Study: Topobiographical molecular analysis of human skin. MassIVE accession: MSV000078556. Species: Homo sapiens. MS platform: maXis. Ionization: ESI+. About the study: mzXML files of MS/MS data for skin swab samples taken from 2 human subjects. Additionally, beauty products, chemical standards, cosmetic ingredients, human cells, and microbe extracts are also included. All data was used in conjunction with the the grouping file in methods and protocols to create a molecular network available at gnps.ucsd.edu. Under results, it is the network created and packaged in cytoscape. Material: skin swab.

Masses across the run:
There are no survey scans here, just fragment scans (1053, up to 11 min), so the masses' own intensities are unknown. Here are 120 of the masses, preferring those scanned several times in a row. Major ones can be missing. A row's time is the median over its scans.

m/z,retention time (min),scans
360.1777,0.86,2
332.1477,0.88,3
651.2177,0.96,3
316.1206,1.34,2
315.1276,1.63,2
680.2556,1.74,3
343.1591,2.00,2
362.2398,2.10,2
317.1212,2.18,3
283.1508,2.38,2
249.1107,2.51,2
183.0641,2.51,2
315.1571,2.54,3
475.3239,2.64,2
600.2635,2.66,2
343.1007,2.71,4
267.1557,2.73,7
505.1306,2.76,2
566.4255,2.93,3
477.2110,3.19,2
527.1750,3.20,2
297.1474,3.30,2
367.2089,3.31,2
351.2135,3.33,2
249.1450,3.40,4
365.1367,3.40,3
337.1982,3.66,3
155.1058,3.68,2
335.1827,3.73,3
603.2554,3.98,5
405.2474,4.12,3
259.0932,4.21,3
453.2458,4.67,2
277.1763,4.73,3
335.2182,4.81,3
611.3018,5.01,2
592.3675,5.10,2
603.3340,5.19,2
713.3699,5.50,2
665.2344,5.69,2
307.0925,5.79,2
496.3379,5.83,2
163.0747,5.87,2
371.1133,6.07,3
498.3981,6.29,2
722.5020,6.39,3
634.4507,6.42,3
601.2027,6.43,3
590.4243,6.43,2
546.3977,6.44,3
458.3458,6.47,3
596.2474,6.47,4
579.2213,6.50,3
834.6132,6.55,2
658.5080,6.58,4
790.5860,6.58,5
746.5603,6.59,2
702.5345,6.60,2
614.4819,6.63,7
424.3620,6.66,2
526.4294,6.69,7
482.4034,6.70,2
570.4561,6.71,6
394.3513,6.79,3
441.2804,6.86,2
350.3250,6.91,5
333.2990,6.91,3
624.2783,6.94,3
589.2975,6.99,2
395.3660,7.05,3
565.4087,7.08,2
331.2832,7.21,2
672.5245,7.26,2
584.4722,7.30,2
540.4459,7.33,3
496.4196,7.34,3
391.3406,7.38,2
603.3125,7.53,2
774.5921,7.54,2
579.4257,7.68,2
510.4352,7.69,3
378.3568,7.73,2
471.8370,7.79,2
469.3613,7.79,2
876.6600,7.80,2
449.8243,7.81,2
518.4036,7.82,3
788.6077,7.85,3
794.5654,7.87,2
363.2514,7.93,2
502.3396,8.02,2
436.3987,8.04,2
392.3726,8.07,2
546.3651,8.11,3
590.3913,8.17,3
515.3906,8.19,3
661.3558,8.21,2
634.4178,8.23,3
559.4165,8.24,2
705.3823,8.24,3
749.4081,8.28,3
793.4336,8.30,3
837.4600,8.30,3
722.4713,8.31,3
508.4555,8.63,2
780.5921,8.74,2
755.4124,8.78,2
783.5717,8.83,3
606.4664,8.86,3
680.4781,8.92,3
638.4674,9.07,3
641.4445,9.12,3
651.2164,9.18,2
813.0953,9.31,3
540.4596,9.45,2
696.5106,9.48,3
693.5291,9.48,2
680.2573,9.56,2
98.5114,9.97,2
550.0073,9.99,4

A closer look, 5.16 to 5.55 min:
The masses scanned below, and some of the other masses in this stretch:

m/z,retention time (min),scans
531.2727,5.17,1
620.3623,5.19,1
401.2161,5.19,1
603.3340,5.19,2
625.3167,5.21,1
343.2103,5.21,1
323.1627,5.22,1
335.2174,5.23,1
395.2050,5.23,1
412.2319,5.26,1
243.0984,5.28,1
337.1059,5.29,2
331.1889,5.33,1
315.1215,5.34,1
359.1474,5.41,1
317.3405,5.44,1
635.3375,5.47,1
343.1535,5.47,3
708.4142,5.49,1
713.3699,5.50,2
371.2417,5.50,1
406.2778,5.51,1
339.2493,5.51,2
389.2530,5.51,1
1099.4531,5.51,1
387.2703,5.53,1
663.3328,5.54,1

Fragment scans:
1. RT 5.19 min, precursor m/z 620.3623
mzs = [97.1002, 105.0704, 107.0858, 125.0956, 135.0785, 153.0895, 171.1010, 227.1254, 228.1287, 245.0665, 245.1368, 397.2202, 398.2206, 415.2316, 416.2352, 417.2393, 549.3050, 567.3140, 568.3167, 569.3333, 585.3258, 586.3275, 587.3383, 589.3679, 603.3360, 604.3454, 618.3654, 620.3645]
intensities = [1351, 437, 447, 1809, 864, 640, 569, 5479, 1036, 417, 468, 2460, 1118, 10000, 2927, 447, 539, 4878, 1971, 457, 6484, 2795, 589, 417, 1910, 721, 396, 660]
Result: Tentative composition C30H54NO12+.
Peak formulas, by exact mass:
- 97.1002 C7H13+
- 105.0704 C8H9+
- 107.0858 C8H11+
- 125.0956 C8H13O+
- 135.0785 C9H11O+
- 153.0895 C9H13O2+
- 171.1010 C9H15O3+
- 227.1254 C12H19O4+
- 245.1368 C12H21O5+
- 397.2202 C21H33O7+
- 415.2316 C21H35O8+
- 549.3050 C30H45O9+
- 567.3140 C30H47O10+ (loss of 2 H2O + NH3)
- 585.3258 C30H49O11+ (loss of H2O + NH3)
- 603.3360 C30H51O12+ (loss of NH3)
- 620.3645 precursor

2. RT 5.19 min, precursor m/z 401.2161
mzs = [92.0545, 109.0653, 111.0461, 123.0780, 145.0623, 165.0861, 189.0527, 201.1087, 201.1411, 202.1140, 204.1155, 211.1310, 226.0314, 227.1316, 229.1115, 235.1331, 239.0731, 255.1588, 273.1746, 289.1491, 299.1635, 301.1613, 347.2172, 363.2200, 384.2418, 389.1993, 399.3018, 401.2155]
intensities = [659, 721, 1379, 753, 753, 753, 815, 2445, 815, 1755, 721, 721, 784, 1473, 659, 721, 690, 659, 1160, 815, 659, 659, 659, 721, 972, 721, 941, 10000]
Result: Tentative composition C20H33O8+. A better scan would help confirm this.

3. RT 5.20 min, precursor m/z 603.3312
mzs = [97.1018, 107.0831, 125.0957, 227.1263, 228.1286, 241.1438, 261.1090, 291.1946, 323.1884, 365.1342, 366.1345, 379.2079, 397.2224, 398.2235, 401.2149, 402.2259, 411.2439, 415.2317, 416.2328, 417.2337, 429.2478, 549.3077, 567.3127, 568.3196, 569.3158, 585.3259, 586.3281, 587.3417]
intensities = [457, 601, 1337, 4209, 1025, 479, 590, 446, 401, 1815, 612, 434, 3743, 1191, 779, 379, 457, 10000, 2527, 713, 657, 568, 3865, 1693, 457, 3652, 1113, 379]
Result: Tentative composition C30H51O12+.
Peak formulas, by exact mass:
- 97.1018 C7H13+
- 107.0831 C8H11+
- 125.0957 C8H13O+
- 227.1263 C12H19O4+
- 241.1438 C13H21O4+
- 261.1090 C15H17O4+
- 291.1946 C18H27O3+
- 379.2079 C21H31O6+
- 397.2224 C21H33O7+
- 401.2149 C20H33O8+
- 415.2317 C21H35O8+
- 429.2478 C22H37O8+
- 549.3077 C30H45O9+ (loss of 3 H2O)
- 567.3127 C30H47O10+ (loss of 2 H2O)
- 585.3259 C30H49O11+ (loss of H2O)

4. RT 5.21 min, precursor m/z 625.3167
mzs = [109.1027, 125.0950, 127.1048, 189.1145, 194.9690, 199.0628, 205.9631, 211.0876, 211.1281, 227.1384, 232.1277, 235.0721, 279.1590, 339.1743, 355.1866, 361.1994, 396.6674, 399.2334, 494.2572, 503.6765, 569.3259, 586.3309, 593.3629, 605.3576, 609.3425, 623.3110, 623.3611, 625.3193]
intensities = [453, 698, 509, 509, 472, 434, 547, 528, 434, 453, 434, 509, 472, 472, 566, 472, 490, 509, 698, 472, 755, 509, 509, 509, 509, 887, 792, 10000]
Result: Ion formula C30H50NaO12+; adduct and structure open. Another ion of the same compound would help confirm this.

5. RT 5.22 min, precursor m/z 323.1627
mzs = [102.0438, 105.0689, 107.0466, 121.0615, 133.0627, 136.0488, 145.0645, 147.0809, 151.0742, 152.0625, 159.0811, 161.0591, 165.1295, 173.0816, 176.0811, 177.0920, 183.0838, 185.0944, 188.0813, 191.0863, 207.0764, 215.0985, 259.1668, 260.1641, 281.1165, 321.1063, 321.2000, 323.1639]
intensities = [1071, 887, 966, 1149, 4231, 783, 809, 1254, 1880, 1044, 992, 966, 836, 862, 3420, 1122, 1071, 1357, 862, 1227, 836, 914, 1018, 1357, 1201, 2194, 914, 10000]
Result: Tentative composition C21H23O3+. A better scan would help confirm this.
Peak formulas, by exact mass:
- 105.0689 C8H9+
- 133.0627 C9H9O+
- 145.0645 C10H9O+
- 147.0809 C10H11O+
- 151.0742 C9H11O2+
- 159.0811 C11H11O+
- 161.0591 C10H9O2+
- 177.0920 C11H13O2+
- 185.0944 C13H13O+
- 191.0863 C15H11+
- 281.1165 C18H17O3+ (loss of C3H6)
- 323.1639 precursor

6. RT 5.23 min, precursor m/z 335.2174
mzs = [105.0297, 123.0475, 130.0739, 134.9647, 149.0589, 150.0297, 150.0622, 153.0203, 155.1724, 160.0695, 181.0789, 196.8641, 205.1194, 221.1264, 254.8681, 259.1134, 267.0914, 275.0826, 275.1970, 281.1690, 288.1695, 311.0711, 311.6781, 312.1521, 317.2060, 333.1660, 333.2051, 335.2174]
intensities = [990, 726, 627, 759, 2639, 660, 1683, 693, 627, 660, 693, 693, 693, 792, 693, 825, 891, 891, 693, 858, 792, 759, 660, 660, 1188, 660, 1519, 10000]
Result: Tentative composition C18H32NaO4+. Another ion of the same compound would help confirm this.

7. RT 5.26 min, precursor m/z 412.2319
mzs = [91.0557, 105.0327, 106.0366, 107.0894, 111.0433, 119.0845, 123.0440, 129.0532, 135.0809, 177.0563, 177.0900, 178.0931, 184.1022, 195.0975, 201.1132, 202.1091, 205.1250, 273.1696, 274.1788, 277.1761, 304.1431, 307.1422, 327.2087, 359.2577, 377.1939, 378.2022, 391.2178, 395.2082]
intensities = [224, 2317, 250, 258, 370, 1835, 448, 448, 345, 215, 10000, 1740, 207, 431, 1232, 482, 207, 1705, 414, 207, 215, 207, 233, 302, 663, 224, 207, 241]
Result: Ion C21H34NO7+, likely [M+NH4]+ of C21H30O7; structure open.
Peak formulas, by exact mass:
- 105.0327 C7H5O+
- 119.0845 C9H11+
- 123.0440 C7H7O2+
- 129.0532 C6H9O3+
- 177.0900 C11H13O2+
- 273.1696 C14H25O5+
- 274.1788 C17H24NO2+
- 377.1939 C21H29O6+ (loss of H2O + NH3)

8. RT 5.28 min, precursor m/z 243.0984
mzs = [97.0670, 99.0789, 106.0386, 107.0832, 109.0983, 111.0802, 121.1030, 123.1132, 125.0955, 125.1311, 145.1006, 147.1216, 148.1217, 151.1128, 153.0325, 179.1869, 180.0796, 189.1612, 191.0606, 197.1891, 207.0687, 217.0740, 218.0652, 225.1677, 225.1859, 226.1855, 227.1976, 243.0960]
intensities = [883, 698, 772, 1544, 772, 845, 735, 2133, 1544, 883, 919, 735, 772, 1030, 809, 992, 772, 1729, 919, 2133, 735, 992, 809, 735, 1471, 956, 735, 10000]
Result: Tentative composition C13H16NaO3+. Another ion of the same compound would help confirm this.

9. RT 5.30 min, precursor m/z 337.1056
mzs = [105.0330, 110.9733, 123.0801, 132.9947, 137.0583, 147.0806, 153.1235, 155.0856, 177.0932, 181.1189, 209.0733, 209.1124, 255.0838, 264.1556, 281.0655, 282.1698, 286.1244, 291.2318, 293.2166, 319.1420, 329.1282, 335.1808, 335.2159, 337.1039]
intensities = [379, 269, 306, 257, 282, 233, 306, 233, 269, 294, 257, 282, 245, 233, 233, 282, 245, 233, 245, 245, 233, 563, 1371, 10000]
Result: Ion formula C18H18NaO5+; adduct and structure open. Another ion of the same compound would help confirm this.

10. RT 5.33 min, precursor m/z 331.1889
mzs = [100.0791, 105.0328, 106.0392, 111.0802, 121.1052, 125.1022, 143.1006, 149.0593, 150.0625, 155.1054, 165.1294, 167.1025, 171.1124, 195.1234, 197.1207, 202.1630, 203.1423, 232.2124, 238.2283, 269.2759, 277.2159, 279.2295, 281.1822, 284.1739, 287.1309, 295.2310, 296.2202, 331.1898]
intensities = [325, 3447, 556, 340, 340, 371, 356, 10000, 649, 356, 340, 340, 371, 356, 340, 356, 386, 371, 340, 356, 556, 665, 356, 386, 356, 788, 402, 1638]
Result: Tentative composition C20H27O4+. A better scan would help confirm this.
Peak formulas, by exact mass:
- 105.0328 C7H5O+
- 149.0593 C9H9O2+
- 331.1898 precursor

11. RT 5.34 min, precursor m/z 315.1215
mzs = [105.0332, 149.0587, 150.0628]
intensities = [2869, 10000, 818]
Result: Tentative composition C18H19O5+. A better scan would help confirm this.
Peak formulas, by exact mass:
- 105.0332 C7H5O+
- 149.0587 C9H9O2+
Structure candidates for C18H18O5 [M+H]+, most likely first:
- Diethylene glycol dibenzoate, O=C(OCCOCCOC(=O)c1ccccc1)c1ccccc1 (23%)
- not listed (77%)

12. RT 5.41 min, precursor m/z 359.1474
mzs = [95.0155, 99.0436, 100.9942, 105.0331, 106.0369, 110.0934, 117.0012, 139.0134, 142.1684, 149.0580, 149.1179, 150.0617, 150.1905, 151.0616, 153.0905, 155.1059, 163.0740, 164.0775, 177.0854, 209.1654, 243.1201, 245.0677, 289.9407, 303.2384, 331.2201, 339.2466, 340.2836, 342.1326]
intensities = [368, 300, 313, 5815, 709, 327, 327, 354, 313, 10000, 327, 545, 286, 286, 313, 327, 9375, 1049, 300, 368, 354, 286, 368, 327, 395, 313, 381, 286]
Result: [M+H]+ of C20H22O6; probably Triethylene glycol dibenzoate, O=C(OCCOCCOCCOC(=O)c1ccccc1)c1ccccc1 or a near isomer. Class: Benzene and substituted derivatives.
Peak formulas, by exact mass:
- 105.0331 C7H5O+
- 149.0580 C9H9O2+
- 163.0740 C10H11O2+
Structure candidates for C20H22O6 [M+H]+, most likely first:
- Triethylene glycol dibenzoate, O=C(OCCOCCOCCOC(=O)c1ccccc1)c1ccccc1 (21%)
- not listed (79%)

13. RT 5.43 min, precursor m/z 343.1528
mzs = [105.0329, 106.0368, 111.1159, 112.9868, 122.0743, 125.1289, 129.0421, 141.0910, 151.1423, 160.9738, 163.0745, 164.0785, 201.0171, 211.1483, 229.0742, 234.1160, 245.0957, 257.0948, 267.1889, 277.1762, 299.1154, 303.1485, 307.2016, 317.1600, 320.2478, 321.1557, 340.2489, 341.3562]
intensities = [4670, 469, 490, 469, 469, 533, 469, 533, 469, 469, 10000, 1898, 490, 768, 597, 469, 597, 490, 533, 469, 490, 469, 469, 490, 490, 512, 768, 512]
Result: [M+H]+ of C20H22O5; best candidate, uncertain: Di(propylene glycol) dibenzoate, CC(COCC(C)OC(=O)c1ccccc1)OC(=O)c1ccccc1.
Peak formulas, by exact mass:
- 105.0329 C7H5O+
- 111.1159 C8H15+
- 112.9868 C4HO4+
- 141.0910 C8H13O2+
- 163.0745 C10H11O2+
- 211.1483 C16H19+
- 245.0957 C18H13O+
- 257.0948 C19H13O+
Structure candidates for C20H22O5 [M+H]+, most likely first:
- Di(propylene glycol) dibenzoate, CC(COCC(C)OC(=O)c1ccccc1)OC(=O)c1ccccc1 (52%)
- 3-(3-benzoyloxypropoxy)propyl benzoate, O=C(OCCCOCCCOC(=O)c1ccccc1)c1ccccc1 (8%)
- 2-(2-benzoyloxypropoxy)propyl benzoate, CC(COC(=O)c1ccccc1)OCC(C)OC(=O)c1ccccc1 (8%)
- not listed (32%)

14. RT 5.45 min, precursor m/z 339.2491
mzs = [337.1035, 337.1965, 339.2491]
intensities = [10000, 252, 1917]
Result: Tentative composition C18H36NaO4+. A better scan would help confirm this. Much of the strong signal is not assigned to this ion.

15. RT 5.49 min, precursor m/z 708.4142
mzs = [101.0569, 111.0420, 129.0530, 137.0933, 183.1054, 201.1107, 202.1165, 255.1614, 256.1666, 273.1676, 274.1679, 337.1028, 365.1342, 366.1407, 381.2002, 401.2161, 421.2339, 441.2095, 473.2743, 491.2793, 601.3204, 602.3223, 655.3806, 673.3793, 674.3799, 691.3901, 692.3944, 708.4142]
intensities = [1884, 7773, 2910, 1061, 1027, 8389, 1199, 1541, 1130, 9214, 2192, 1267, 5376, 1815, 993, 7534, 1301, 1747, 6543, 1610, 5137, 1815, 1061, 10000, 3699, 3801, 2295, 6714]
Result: Tentative composition C34H62NO14+.
Peak formulas, by exact mass:
- 111.0420 C6H7O2+
- 129.0530 C6H9O3+
- 201.1107 C10H17O4+
- 256.1666 C17H22NO+
- 273.1676 C14H25O5+
- 366.1407 C14H24NO10+
- 381.2002 C24H29O4+
- 401.2161 C20H33O8+
- 473.2743 C24H41O9+
- 491.2793 C24H43O10+
- 655.3806 C31H59O14+ (loss of C3H3N)
- 673.3793 C34H57O13+ (loss of H2O + NH3)
- 691.3901 C34H59O14+ (loss of NH3)
- 708.4142 precursor

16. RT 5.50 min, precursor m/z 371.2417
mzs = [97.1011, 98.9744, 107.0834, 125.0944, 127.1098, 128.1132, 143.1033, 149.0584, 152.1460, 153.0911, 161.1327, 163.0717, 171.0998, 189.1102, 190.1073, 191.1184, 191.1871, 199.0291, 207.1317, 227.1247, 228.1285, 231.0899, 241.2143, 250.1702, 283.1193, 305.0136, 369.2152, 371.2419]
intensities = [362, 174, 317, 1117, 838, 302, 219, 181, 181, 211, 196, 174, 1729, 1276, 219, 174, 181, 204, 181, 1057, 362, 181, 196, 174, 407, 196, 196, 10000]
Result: Tentative composition C20H35O6+. A better scan would help confirm this.
Peak formulas, by exact mass:
- 97.1011 C7H13+
- 107.0834 C8H11+
- 125.0944 C8H13O+
- 127.1098 C8H15O+
- 149.0584 C9H9O2+
- 153.0911 C9H13O2+
- 161.1327 C12H17+
- 171.0998 C9H15O3+
- 189.1102 C9H17O4+
- 227.1247 C12H19O4+
- 241.2143 C15H29O2+
- 371.2419 precursor

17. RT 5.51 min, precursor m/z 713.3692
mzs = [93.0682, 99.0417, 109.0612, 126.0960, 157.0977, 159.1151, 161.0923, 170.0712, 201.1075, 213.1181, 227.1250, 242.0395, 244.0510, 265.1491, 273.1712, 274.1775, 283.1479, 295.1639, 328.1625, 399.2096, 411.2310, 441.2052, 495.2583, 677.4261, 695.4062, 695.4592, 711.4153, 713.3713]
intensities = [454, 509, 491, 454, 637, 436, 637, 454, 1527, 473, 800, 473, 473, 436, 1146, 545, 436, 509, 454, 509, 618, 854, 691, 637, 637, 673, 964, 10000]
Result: Ion C34H58NaO14+, likely [M+Na]+ of C34H58O14; structure open. Another ion of the same compound would help confirm this.
Peak formulas, by exact mass:
- 109.0612 C5H10NaO+
- 161.0923 C9H14NaO+
- 201.1075 C8H18NaO4+
- 273.1712 C14H25O5+
- 295.1639 C18H24NaO2+
- 399.2096 C22H32NaO5+
- 713.3713 precursor

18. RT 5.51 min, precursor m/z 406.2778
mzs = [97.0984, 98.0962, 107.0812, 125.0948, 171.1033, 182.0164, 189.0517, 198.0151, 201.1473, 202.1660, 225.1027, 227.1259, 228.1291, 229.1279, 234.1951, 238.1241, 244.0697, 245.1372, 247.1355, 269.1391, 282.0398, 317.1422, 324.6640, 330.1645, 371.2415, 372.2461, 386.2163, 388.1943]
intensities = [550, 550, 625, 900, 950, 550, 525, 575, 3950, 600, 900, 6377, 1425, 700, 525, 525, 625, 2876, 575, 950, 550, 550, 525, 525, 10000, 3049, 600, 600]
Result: Tentative composition C20H40NO7+.
Peak formulas, by exact mass:
- 125.0948 C8H13O+
- 189.0517 C11H9O3+
- 201.1473 C11H21O3+
- 245.1372 C12H21O5+
- 371.2415 C20H35O6+ (loss of H2O + NH3)

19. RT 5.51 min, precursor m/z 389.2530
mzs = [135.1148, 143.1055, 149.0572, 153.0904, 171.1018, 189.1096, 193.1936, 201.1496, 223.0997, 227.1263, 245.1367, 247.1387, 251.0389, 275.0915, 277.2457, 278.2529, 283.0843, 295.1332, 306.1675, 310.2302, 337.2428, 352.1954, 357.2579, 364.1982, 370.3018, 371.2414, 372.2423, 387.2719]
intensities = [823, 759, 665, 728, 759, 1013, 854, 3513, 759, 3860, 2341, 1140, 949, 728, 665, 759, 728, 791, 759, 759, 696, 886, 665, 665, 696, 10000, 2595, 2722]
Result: Tentative composition C20H37O7+.
Peak formulas, by exact mass:
- 135.1148 C10H15+
- 143.1055 C8H15O2+
- 149.0572 C9H9O2+
- 153.0904 C9H13O2+
- 171.1018 C9H15O3+
- 189.1096 C9H17O4+
- 193.1936 C14H25+
- 201.1496 C11H21O3+
- 227.1263 C12H19O4+
- 245.1367 C12H21O5+
- 371.2414 C20H35O6+ (loss of H2O)

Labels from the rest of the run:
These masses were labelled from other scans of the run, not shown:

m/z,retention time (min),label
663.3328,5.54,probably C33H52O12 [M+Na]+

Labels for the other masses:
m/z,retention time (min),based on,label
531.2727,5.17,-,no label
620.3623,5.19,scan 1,tentatively C30H54NO12+
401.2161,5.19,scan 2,tentatively C20H33O8+
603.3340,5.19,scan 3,tentatively C30H51O12+
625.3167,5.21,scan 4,probably C30H50NaO12+
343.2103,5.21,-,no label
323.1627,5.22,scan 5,tentatively C21H23O3+
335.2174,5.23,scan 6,tentatively C18H32NaO4+
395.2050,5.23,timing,probably [M+H]+ of the molecule that gives 412.2319 (C21H30O7)
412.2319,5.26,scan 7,probably C21H30O7 [M+NH4]+
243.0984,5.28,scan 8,tentatively C13H16NaO3+
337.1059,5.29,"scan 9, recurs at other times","probably C18H18NaO5+ (perhaps background, or a peak's tail)"
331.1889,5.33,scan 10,tentatively C20H27O4+
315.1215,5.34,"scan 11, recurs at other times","tentatively C18H19O5+ (perhaps background, or a peak's tail)"
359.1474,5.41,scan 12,"likely Triethylene glycol dibenzoate or an isomer, C20H22O6 [M+H]+, usually a lab contaminant"
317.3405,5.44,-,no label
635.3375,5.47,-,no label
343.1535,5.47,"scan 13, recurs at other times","tentatively Di(propylene glycol) dibenzoate, C20H22O5 [M+H]+, usually a lab contaminant (perhaps background, or a peak's tail)"
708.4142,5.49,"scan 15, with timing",probably [M+NH4]+ of the molecule that gives 713.3699 (C34H58O14)
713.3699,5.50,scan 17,probably C34H58O14 [M+Na]+
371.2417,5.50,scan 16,tentatively C20H35O6+
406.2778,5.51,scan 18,tentatively C20H40NO7+
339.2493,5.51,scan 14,tentatively C18H36NaO4+ (the spectrum may be mixed)
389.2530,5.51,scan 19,tentatively C20H37O7+
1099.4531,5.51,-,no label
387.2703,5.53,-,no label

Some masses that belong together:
- At 5.26 min, 2 masses probably come from one molecule, C21H30O7: 412.2319 [M+NH4]+ and 395.2050 [M+H]+.
- At 5.50 min, 2 masses probably come from one molecule, C34H58O14: 713.3699 [M+Na]+ and 708.4142 [M+NH4]+.